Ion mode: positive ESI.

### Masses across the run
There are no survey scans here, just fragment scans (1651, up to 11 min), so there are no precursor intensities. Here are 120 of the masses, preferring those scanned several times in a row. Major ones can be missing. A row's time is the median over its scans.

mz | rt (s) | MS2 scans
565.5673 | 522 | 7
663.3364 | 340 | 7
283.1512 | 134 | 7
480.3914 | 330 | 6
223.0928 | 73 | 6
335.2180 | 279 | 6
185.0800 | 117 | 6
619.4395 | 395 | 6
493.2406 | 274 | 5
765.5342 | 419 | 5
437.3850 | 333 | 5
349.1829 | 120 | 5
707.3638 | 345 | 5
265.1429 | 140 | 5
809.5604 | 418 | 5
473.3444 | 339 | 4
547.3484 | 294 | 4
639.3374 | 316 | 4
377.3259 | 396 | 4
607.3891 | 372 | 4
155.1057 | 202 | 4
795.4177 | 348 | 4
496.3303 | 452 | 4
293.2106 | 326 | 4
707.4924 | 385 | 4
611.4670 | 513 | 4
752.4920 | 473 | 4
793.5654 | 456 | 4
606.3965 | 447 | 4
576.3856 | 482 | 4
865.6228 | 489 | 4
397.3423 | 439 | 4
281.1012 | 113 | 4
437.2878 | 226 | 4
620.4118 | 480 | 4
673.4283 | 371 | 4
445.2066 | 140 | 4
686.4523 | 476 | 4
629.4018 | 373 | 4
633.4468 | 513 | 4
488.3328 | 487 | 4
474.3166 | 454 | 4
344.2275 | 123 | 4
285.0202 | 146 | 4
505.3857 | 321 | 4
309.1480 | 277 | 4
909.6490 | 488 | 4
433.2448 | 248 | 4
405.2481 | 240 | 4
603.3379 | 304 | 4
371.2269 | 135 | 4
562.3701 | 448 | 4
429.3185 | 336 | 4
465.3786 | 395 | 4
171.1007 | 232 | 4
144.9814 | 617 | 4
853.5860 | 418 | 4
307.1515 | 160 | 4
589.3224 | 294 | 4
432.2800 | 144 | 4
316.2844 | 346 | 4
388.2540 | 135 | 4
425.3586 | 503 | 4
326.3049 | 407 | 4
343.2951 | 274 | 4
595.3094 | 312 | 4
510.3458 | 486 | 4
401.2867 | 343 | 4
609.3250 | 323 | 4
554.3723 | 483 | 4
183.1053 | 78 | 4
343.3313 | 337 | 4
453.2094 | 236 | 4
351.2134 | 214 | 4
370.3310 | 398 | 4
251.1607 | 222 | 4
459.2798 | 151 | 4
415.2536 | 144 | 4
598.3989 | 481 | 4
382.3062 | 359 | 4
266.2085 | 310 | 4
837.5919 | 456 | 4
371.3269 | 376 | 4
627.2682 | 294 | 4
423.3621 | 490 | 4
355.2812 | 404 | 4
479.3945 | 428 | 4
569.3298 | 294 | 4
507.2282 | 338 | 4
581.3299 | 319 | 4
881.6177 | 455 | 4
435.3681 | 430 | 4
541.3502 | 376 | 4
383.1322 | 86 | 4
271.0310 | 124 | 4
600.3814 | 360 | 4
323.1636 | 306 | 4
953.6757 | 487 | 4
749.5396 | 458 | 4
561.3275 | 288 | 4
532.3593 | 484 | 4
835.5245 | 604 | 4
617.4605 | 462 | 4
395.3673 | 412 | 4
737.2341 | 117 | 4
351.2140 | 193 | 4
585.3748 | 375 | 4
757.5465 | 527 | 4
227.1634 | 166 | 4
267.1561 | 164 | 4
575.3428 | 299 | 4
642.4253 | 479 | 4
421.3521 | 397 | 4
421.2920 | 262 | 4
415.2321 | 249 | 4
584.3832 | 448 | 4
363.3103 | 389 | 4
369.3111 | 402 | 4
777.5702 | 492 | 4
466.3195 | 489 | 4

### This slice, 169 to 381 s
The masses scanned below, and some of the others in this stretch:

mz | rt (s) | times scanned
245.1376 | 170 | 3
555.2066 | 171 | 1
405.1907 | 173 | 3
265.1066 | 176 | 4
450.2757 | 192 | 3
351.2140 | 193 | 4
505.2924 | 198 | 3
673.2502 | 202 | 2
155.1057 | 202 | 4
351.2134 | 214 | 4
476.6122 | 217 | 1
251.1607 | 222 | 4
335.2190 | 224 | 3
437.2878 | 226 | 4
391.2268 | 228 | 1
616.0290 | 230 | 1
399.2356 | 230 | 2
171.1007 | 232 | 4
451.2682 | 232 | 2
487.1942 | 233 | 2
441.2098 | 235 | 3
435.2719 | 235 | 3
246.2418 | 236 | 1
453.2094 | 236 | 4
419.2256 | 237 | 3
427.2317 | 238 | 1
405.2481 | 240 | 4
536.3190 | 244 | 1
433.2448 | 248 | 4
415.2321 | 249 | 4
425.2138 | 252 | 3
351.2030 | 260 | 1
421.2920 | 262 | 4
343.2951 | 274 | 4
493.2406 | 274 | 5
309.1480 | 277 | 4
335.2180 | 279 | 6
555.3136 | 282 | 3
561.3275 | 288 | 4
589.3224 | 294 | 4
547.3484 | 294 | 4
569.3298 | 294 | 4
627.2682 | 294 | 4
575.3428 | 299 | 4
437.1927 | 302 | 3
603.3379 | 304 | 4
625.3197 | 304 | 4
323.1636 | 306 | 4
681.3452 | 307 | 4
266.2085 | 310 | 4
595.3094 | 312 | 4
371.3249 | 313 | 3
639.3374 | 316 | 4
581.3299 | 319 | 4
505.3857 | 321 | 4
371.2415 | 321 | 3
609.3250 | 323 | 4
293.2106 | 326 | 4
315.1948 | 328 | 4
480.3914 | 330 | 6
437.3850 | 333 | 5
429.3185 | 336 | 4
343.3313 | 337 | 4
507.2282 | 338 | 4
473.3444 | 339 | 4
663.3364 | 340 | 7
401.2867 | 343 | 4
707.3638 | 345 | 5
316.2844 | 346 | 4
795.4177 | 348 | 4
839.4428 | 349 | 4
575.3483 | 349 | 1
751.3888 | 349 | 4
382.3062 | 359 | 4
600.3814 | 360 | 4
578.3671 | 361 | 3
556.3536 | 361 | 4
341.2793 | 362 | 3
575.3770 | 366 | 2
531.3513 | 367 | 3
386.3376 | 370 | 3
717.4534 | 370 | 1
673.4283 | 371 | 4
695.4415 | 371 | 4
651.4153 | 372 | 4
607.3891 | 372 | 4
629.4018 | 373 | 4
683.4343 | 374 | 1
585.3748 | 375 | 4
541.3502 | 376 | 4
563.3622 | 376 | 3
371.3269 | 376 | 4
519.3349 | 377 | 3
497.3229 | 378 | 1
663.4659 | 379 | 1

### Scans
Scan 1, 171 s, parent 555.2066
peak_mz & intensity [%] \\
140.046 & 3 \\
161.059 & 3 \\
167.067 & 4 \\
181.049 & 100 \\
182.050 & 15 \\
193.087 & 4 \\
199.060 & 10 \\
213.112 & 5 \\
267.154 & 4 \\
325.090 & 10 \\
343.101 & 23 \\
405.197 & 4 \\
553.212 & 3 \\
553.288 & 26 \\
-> C26H35O13+; most likely C26H34O13 as [M+H]+. No structure assigned. Likely class: Tannins.
Assigned peaks: 343.101 = C15H19O9+; 325.090 = C15H17O8+; 213.112 = C11H17O4+; 199.060 = C9H11O5+; 181.049 = C9H9O4+
Candidates for C26H34O13 [M+H]+, with the chance of each: COc1cc(C(=O)OCC2OC(Oc3c(OC)cc(CCCO)cc3OC)C(O)C(O)C2O)cc(OC)c1O (in silico): 12%; none of these: 88%

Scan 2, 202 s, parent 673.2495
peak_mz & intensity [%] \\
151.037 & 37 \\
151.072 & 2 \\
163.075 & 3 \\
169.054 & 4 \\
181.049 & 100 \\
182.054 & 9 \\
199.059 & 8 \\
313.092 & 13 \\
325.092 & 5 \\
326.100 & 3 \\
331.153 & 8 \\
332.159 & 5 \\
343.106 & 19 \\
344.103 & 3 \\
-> The ion is C34H41O14+.
Assigned peaks: 331.153 = C19H23O5+; 325.092 = C15H17O8+; 313.092 = C14H17O8+; 199.059 = C9H11O5+; 181.049 = C9H9O4+

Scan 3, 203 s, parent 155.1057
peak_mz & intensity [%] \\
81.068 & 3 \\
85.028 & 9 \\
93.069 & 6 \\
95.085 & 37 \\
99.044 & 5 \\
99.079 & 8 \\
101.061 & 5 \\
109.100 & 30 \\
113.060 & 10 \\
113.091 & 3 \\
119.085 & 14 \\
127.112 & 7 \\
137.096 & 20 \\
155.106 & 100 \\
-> C9H15O2+; most likely C9H14O2 as [M+H]+. No structure assigned.
Assigned peaks: 155.106 = C9H15O2+ precursor; 137.096 = C9H13O+ (loss of H2O); 127.112 = C8H15O+ (loss of CO); 119.085 = C9H11+ (loss of 2 H2O); 113.060 = C6H9O2+ (loss of C3H6); 109.100 = C8H13+ (loss of CH2O2); 99.044 = C5H7O2+ (loss of C4H8); 95.085 = C7H11+ (loss of C2H4O2); 93.069 = C7H9+ (loss of C2H6O2); 85.028 = C4H5O2+ (loss of C5H10)
Candidates for C9H14O2 [M+H]+, with the chance of each: 5-pent-1-enyloxolan-2-one, CCCC=CC1CCC(=O)O1: 14%; 5-(3-methylbut-1-enyl)oxolan-2-one, CC(C)C=CC1CCC(=O)O1: 4%; none of these: 82%

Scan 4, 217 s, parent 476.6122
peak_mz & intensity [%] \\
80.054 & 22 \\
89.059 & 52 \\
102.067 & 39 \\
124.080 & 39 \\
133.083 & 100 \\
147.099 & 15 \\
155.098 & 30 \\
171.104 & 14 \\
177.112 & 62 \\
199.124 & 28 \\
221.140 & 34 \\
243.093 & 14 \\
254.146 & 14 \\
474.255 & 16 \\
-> No confident match or formula.

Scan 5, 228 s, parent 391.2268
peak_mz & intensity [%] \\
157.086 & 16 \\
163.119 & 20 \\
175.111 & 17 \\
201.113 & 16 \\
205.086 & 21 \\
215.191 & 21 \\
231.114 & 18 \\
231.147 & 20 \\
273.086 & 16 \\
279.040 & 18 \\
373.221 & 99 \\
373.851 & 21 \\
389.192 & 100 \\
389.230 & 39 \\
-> Ion formula probably C20H33F2O5+. This scan alone may not settle the call.

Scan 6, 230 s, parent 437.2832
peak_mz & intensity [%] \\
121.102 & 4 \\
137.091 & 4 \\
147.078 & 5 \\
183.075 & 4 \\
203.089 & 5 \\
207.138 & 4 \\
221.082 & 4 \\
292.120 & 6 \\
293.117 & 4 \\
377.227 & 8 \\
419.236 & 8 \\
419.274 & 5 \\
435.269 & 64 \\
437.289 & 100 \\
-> By mass alone: 121.102 C9H13+. Tentative formulas, best first: C24H41N2O3S+, score 0.39.

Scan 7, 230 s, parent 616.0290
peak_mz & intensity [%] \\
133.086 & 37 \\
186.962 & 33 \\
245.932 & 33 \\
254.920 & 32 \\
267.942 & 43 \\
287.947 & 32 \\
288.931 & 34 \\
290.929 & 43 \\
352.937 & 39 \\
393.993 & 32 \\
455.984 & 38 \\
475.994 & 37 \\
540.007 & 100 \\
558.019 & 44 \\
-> Likely inorganic or metal-containing ion.

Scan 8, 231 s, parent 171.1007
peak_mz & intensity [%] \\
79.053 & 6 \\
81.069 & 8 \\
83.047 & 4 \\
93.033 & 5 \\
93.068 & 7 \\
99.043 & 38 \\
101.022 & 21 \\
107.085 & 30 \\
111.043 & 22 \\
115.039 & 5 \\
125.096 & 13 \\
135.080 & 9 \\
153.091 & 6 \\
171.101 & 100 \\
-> C9H15O3+; most likely C9H14O3 as [M+H]+. No structure assigned. This scan alone may not settle the call.
Assigned peaks: 171.101 = C9H15O3+ precursor; 153.091 = C9H13O2+ (loss of H2O); 135.080 = C9H11O+ (loss of 2 H2O); 125.096 = C8H13O+ (loss of CH2O2); 115.039 = C5H7O3+ (loss of C4H8); 111.043 = C6H7O2+ (loss of C3H8O); 107.085 = C8H11+ (loss of CH2O2 + H2O); 93.033 = C6H5O+; 81.069 = C6H9+ (loss of C3H6O3)

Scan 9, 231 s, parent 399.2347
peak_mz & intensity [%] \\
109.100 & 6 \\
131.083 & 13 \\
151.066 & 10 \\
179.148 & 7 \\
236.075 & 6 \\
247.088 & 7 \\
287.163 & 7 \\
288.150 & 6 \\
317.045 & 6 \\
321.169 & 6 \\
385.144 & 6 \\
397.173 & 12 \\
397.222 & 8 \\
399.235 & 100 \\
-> The ion is C19H36NaO7+. This ion alone may not settle the call.

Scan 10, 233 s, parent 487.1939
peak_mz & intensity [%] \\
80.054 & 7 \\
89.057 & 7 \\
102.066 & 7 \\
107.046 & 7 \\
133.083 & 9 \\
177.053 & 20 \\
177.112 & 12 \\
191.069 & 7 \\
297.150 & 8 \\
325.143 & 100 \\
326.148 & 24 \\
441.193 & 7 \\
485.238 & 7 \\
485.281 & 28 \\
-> Ion formula probably C24H32NaO9+.
Assigned peaks: 325.143 = C20H21O4+; 177.112 = C8H17O4+; 107.046 = C5H8NaO+

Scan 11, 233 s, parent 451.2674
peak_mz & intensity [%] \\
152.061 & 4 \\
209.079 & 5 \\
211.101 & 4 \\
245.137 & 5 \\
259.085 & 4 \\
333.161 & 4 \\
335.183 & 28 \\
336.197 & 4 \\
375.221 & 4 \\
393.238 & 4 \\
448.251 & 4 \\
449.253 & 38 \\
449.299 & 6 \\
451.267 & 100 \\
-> Ion formula probably C23H40NaO7+. This scan alone may not settle the call.

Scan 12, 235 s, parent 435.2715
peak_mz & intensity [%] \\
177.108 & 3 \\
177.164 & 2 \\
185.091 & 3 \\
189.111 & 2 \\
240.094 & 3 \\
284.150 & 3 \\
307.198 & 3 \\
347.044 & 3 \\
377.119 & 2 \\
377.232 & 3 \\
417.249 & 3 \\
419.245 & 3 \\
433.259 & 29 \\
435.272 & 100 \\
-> Ion formula probably C25H39O6+. This scan alone may not settle the call.

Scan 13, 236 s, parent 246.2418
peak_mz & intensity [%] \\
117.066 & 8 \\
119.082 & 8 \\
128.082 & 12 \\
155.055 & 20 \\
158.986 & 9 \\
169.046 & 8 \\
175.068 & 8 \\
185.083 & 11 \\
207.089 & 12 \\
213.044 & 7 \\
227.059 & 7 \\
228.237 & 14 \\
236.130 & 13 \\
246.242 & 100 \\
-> The ion is C14H32NO2+. This scan alone may not settle the call.

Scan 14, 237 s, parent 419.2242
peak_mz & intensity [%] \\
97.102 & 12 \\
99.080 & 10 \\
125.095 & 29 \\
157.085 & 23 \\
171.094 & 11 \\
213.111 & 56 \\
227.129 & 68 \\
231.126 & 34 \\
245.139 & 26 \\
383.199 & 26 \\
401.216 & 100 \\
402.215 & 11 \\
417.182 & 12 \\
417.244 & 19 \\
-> By mass alone: 99.080 C6H11O+, 97.102 C7H13+.

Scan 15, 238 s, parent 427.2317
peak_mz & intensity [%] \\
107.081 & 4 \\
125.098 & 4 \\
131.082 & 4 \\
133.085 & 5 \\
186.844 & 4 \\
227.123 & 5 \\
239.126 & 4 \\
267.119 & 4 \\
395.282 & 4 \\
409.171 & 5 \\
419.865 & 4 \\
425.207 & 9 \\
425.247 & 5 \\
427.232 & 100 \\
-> Ion formula probably C20H36NaO8+. This scan alone may not settle the call.

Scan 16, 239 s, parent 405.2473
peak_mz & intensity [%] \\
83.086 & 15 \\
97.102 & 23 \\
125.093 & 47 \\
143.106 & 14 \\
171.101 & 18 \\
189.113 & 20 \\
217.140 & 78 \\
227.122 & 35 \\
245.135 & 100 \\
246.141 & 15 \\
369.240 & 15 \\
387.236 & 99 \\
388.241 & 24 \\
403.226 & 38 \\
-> Ion formula probably C20H37O8+. Some main peaks are unassigned, so the spectrum may be mixed.

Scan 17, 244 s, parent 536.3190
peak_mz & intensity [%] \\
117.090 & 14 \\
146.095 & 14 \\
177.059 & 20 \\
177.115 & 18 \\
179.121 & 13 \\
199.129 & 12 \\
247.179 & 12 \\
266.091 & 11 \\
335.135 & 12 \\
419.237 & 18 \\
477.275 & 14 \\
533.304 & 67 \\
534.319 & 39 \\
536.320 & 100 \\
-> Ion formula probably C27H47NNaO8+. This ion alone may not settle the call.

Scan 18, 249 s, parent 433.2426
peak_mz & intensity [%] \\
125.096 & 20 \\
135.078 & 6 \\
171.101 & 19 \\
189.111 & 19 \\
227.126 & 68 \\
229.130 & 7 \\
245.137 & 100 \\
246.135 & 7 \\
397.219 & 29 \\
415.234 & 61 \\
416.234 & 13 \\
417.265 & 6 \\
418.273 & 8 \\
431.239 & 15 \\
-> Ion formula probably C21H37O9+. This scan alone may not settle the call.

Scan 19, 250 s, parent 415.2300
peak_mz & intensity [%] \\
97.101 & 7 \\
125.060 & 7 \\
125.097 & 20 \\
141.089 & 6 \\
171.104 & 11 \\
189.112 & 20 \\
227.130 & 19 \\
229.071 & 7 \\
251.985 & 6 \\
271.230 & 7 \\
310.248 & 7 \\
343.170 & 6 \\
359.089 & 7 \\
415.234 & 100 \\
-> By mass alone: 125.097 C8H13O+, 125.060 C7H9O2+, 97.101 C7H13+.

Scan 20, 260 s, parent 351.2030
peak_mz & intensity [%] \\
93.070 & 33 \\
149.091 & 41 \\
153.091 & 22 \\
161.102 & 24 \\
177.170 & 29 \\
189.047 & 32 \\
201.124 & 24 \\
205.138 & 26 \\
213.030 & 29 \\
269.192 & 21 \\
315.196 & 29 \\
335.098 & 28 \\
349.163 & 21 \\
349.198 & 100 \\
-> By mass alone: 149.091 C5H13N2O3+, 93.070 C7H9+.

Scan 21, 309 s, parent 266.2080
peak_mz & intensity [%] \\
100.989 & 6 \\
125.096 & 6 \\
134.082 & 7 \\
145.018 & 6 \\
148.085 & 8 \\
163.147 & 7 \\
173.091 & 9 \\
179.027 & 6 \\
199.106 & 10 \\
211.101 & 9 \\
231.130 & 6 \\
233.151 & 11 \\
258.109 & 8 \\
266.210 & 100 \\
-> Ion formula probably C14H29NNaO2+. This ion alone may not settle the call.

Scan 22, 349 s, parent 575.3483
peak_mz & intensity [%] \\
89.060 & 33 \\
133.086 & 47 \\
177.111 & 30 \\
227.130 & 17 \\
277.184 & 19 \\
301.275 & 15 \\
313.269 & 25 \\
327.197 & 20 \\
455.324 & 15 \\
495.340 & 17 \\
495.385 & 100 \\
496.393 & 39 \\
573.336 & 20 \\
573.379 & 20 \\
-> By mass alone: 133.086 C6H13O3+, 89.060 C4H9O2+. Possible markers: 133.086 (polyethylene glycol unit), 89.060 (polyethylene glycol unit).

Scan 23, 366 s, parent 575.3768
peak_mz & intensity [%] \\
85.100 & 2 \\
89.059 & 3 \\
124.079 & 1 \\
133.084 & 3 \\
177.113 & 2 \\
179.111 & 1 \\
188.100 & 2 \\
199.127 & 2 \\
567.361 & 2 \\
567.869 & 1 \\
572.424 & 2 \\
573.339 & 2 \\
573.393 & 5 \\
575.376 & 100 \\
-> Ion formula probably C28H56NaO10+. This scan alone may not settle the call.

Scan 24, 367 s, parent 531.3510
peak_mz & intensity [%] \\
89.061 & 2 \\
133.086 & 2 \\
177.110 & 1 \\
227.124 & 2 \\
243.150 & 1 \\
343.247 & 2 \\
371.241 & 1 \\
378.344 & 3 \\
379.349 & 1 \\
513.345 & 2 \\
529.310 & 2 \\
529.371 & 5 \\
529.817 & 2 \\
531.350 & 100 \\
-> Ion formula probably C26H52NaO9+. This ion alone may not settle the call.

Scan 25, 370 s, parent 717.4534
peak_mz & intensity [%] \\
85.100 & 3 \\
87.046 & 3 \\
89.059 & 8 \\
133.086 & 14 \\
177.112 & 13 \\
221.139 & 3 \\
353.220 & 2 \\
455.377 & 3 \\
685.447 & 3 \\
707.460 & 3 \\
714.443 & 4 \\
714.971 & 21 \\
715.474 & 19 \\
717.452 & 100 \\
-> By mass alone: 133.086 C6H13O3+, 89.059 C4H9O2+. Possible markers: 133.086 (polyethylene glycol unit), 89.059 (polyethylene glycol unit).

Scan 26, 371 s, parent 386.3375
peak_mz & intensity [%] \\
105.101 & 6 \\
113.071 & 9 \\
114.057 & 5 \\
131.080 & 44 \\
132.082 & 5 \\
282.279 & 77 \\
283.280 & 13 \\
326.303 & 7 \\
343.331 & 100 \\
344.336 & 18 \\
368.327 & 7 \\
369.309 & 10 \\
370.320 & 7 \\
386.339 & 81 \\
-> C21H44N3O3+; most likely C21H43N3O3 as [M+H]+. No structure assigned.
Assigned peaks: 386.339 = C21H44N3O3+ precursor; 369.309 = C21H41N2O3+ (loss of NH3); 368.327 = C21H42N3O2+ (loss of H2O); 343.331 = C20H43N2O2+ (loss of HNCO); 282.279 = C18H36NO+; 113.071 = C5H9N2O+; 105.101 = C4H13N2O+
Candidates for C21H43N3O3 [M+H]+, with the chance of each: CCCCCCCCCCCCCCCC(=O)NCCN(CCO)C(N)=O (in silico): 21%; none of these: 79%

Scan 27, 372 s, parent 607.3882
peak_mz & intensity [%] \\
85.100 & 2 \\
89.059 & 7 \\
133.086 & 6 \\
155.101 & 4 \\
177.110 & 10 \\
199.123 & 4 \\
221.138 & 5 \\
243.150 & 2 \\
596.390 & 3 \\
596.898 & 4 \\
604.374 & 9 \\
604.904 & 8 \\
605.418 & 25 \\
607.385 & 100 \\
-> By mass alone: 133.086 C6H13O3+, 89.059 C4H9O2+. Possible markers: 133.086 (polyethylene glycol unit), 89.059 (polyethylene glycol unit).

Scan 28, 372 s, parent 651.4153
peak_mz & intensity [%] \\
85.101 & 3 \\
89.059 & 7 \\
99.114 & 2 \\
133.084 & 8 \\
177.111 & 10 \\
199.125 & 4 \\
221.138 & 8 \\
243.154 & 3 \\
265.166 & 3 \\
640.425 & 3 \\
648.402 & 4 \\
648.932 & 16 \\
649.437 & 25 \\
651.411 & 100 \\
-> By mass alone: 89.059 C4H9O2+, 85.101 C6H13+. Possible markers: 89.059 (polyethylene glycol unit).

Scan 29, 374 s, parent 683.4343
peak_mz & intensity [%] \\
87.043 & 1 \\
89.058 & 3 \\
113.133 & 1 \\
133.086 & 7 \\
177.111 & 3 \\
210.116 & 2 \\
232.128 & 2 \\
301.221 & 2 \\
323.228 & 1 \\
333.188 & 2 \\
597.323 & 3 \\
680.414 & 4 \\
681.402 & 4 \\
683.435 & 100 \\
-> Ion formula probably C37H63O11+. This scan alone may not settle the call.

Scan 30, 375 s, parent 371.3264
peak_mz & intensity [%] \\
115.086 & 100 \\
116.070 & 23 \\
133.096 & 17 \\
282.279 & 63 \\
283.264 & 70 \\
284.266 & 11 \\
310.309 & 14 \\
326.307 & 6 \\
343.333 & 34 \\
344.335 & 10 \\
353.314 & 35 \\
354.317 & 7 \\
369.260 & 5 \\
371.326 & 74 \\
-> The ion is C21H43N2O3+.
Assigned peaks: 371.326 = C21H43N2O3+ precursor; 353.314 = C21H41N2O2+ (loss of H2O); 343.333 = C20H43N2O2+ (loss of CO); 310.309 = C20H40NO+ (loss of CH3NO2); 283.264 = C18H35O2+ (loss of C3H8N2O); 282.279 = C18H36NO+ (loss of C3H7NO2); 116.070 = C5H10NO2+; 115.086 = C5H11N2O+

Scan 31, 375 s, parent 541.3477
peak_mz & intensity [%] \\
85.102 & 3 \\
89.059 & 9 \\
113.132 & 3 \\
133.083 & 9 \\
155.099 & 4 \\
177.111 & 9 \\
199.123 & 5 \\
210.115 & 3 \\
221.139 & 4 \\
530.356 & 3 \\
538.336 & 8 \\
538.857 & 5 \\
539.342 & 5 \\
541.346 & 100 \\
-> By mass alone: 113.132 C8H17+, 89.059 C4H9O2+. Possible markers: 89.059 (polyethylene glycol unit).

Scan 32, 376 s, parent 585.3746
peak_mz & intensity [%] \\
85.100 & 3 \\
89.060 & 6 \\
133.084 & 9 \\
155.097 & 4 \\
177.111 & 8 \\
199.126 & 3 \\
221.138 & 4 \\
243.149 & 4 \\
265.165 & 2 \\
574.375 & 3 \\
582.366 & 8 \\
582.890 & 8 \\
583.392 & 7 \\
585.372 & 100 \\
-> By mass alone: 89.060 C4H9O2+. Possible markers: 89.060 (polyethylene glycol unit).

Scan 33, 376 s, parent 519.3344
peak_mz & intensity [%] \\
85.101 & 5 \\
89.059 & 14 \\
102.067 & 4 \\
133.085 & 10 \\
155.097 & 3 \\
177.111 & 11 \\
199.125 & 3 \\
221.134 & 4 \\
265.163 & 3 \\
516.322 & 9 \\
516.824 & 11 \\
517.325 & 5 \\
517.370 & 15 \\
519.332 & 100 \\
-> By mass alone: 89.059 C4H9O2+, 85.101 C6H13+. Possible markers: 89.059 (polyethylene glycol unit).

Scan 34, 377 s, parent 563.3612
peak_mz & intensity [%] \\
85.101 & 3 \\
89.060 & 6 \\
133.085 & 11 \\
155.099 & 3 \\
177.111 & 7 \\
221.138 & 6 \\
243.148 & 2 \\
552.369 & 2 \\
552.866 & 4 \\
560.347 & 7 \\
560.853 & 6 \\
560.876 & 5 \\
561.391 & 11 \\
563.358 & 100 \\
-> By mass alone: 89.060 C4H9O2+, 85.101 C6H13+. Possible markers: 89.060 (polyethylene glycol unit).

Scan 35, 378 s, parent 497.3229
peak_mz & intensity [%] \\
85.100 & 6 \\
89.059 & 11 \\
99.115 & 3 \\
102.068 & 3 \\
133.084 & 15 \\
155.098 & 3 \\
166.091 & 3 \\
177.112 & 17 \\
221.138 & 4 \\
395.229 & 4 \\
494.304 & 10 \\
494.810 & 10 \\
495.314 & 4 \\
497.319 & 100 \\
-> By mass alone: 89.059 C4H9O2+. Possible markers: 89.059 (polyethylene glycol unit).

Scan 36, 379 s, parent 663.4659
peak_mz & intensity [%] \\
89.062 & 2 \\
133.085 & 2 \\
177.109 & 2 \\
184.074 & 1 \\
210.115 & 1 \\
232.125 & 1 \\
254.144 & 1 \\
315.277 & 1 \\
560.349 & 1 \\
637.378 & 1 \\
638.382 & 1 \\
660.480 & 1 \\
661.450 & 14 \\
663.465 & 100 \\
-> The ion is C33H68NaO11+. This ion alone may not settle the call.

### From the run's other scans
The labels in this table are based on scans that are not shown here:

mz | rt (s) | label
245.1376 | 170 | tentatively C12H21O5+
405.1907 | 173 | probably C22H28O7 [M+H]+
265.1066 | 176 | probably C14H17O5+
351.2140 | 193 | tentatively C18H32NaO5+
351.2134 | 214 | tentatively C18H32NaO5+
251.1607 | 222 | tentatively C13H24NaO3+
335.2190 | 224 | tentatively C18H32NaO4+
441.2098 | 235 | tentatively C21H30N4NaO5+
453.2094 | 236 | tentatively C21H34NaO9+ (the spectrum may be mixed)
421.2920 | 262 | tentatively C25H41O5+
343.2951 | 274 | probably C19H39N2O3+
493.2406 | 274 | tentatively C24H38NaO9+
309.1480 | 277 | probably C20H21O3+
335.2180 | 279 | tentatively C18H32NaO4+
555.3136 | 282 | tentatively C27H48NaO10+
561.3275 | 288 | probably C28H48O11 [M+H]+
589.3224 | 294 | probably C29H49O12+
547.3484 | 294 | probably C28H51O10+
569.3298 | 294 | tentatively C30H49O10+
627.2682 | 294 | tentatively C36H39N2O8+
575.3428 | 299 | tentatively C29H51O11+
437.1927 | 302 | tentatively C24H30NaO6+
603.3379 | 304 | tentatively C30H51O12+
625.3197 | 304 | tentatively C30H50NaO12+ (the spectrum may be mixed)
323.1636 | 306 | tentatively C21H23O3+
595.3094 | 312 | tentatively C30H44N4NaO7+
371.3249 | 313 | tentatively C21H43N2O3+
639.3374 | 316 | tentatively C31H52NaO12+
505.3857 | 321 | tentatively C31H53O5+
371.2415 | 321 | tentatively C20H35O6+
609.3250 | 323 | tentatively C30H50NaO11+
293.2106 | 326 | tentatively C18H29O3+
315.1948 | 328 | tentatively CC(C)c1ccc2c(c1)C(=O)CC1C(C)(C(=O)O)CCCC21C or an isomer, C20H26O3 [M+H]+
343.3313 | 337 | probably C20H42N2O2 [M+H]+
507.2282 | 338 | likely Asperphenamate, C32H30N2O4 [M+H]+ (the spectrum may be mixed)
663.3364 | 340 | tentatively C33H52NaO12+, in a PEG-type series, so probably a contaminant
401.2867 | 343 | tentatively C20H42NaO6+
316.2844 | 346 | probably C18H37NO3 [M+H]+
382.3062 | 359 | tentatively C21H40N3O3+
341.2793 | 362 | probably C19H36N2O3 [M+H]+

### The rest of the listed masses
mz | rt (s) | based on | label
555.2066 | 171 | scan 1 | probably C26H34O13 [M+H]+
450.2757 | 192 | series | likely a PEG-type polymer or detergent, one of a series 44.026 Da apart in neutral mass
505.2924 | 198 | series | likely a PEG-type polymer or detergent, one of a series 44.026 Da apart in neutral mass
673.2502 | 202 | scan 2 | C34H41O14+
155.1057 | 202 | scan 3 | probably C9H14O2 [M+H]+
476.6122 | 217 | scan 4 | unlabelled
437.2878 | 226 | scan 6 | unlabelled
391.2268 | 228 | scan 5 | tentatively C20H33F2O5+
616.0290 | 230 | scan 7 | probably an inorganic or metal-containing ion
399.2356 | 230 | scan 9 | probably C19H36NaO7+
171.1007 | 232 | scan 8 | probably C9H14O3 [M+H]+
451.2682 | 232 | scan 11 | tentatively C23H40NaO7+
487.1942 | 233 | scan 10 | tentatively C24H32NaO9+
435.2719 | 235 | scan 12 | tentatively C25H39O6+
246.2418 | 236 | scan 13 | probably C14H32NO2+
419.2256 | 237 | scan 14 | unlabelled
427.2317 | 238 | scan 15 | tentatively C20H36NaO8+
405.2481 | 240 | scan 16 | tentatively C20H37O8+ (the spectrum may be mixed)
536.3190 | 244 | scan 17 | tentatively C27H47NNaO8+
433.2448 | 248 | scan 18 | tentatively C21H37O9+
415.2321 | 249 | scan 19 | unlabelled
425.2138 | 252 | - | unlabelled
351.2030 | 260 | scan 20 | unlabelled
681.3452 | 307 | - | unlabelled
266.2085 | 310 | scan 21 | tentatively C14H29NNaO2+
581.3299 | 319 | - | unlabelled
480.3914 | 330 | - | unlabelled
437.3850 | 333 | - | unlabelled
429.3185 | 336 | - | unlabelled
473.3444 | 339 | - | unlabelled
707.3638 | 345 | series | likely a PEG-type polymer or detergent, one of a series 44.026 Da apart in neutral mass
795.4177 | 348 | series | likely a PEG-type polymer or detergent, one of a series 44.026 Da apart in neutral mass
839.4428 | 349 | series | likely a PEG-type polymer or detergent, one of a series 44.026 Da apart in neutral mass
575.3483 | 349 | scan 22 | unlabelled
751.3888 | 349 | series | likely a PEG-type polymer or detergent, one of a series 44.026 Da apart in neutral mass
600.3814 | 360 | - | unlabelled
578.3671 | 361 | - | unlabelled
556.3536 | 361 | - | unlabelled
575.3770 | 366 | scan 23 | tentatively C28H56NaO10+
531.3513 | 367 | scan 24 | tentatively C26H52NaO9+
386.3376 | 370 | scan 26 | probably C21H43N3O3 [M+H]+
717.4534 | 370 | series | likely a PEG-type polymer or detergent, one of a series 44.026 Da apart in neutral mass
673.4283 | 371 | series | likely a PEG-type polymer or detergent, one of a series 44.026 Da apart in neutral mass
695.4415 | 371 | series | likely a PEG-type polymer or detergent, one of a series 44.026 Da apart in neutral mass
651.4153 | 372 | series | likely a PEG-type polymer or detergent, one of a series 44.026 Da apart in neutral mass
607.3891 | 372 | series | likely a PEG-type polymer or detergent, one of a series 44.026 Da apart in neutral mass
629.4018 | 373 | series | likely a PEG-type polymer or detergent, one of a series 44.026 Da apart in neutral mass
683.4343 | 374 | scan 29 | tentatively C37H63O11+
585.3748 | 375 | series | likely a PEG-type polymer or detergent, one of a series 44.026 Da apart in neutral mass
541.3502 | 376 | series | likely a PEG-type polymer or detergent, one of a series 44.026 Da apart in neutral mass
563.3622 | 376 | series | likely a PEG-type polymer or detergent, one of a series 44.026 Da apart in neutral mass
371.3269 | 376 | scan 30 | C21H43N2O3+
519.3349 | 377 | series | likely a PEG-type polymer or detergent, one of a series 44.026 Da apart in neutral mass
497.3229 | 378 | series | likely a PEG-type polymer or detergent, one of a series 44.026 Da apart in neutral mass
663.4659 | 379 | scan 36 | probably C33H68NaO11+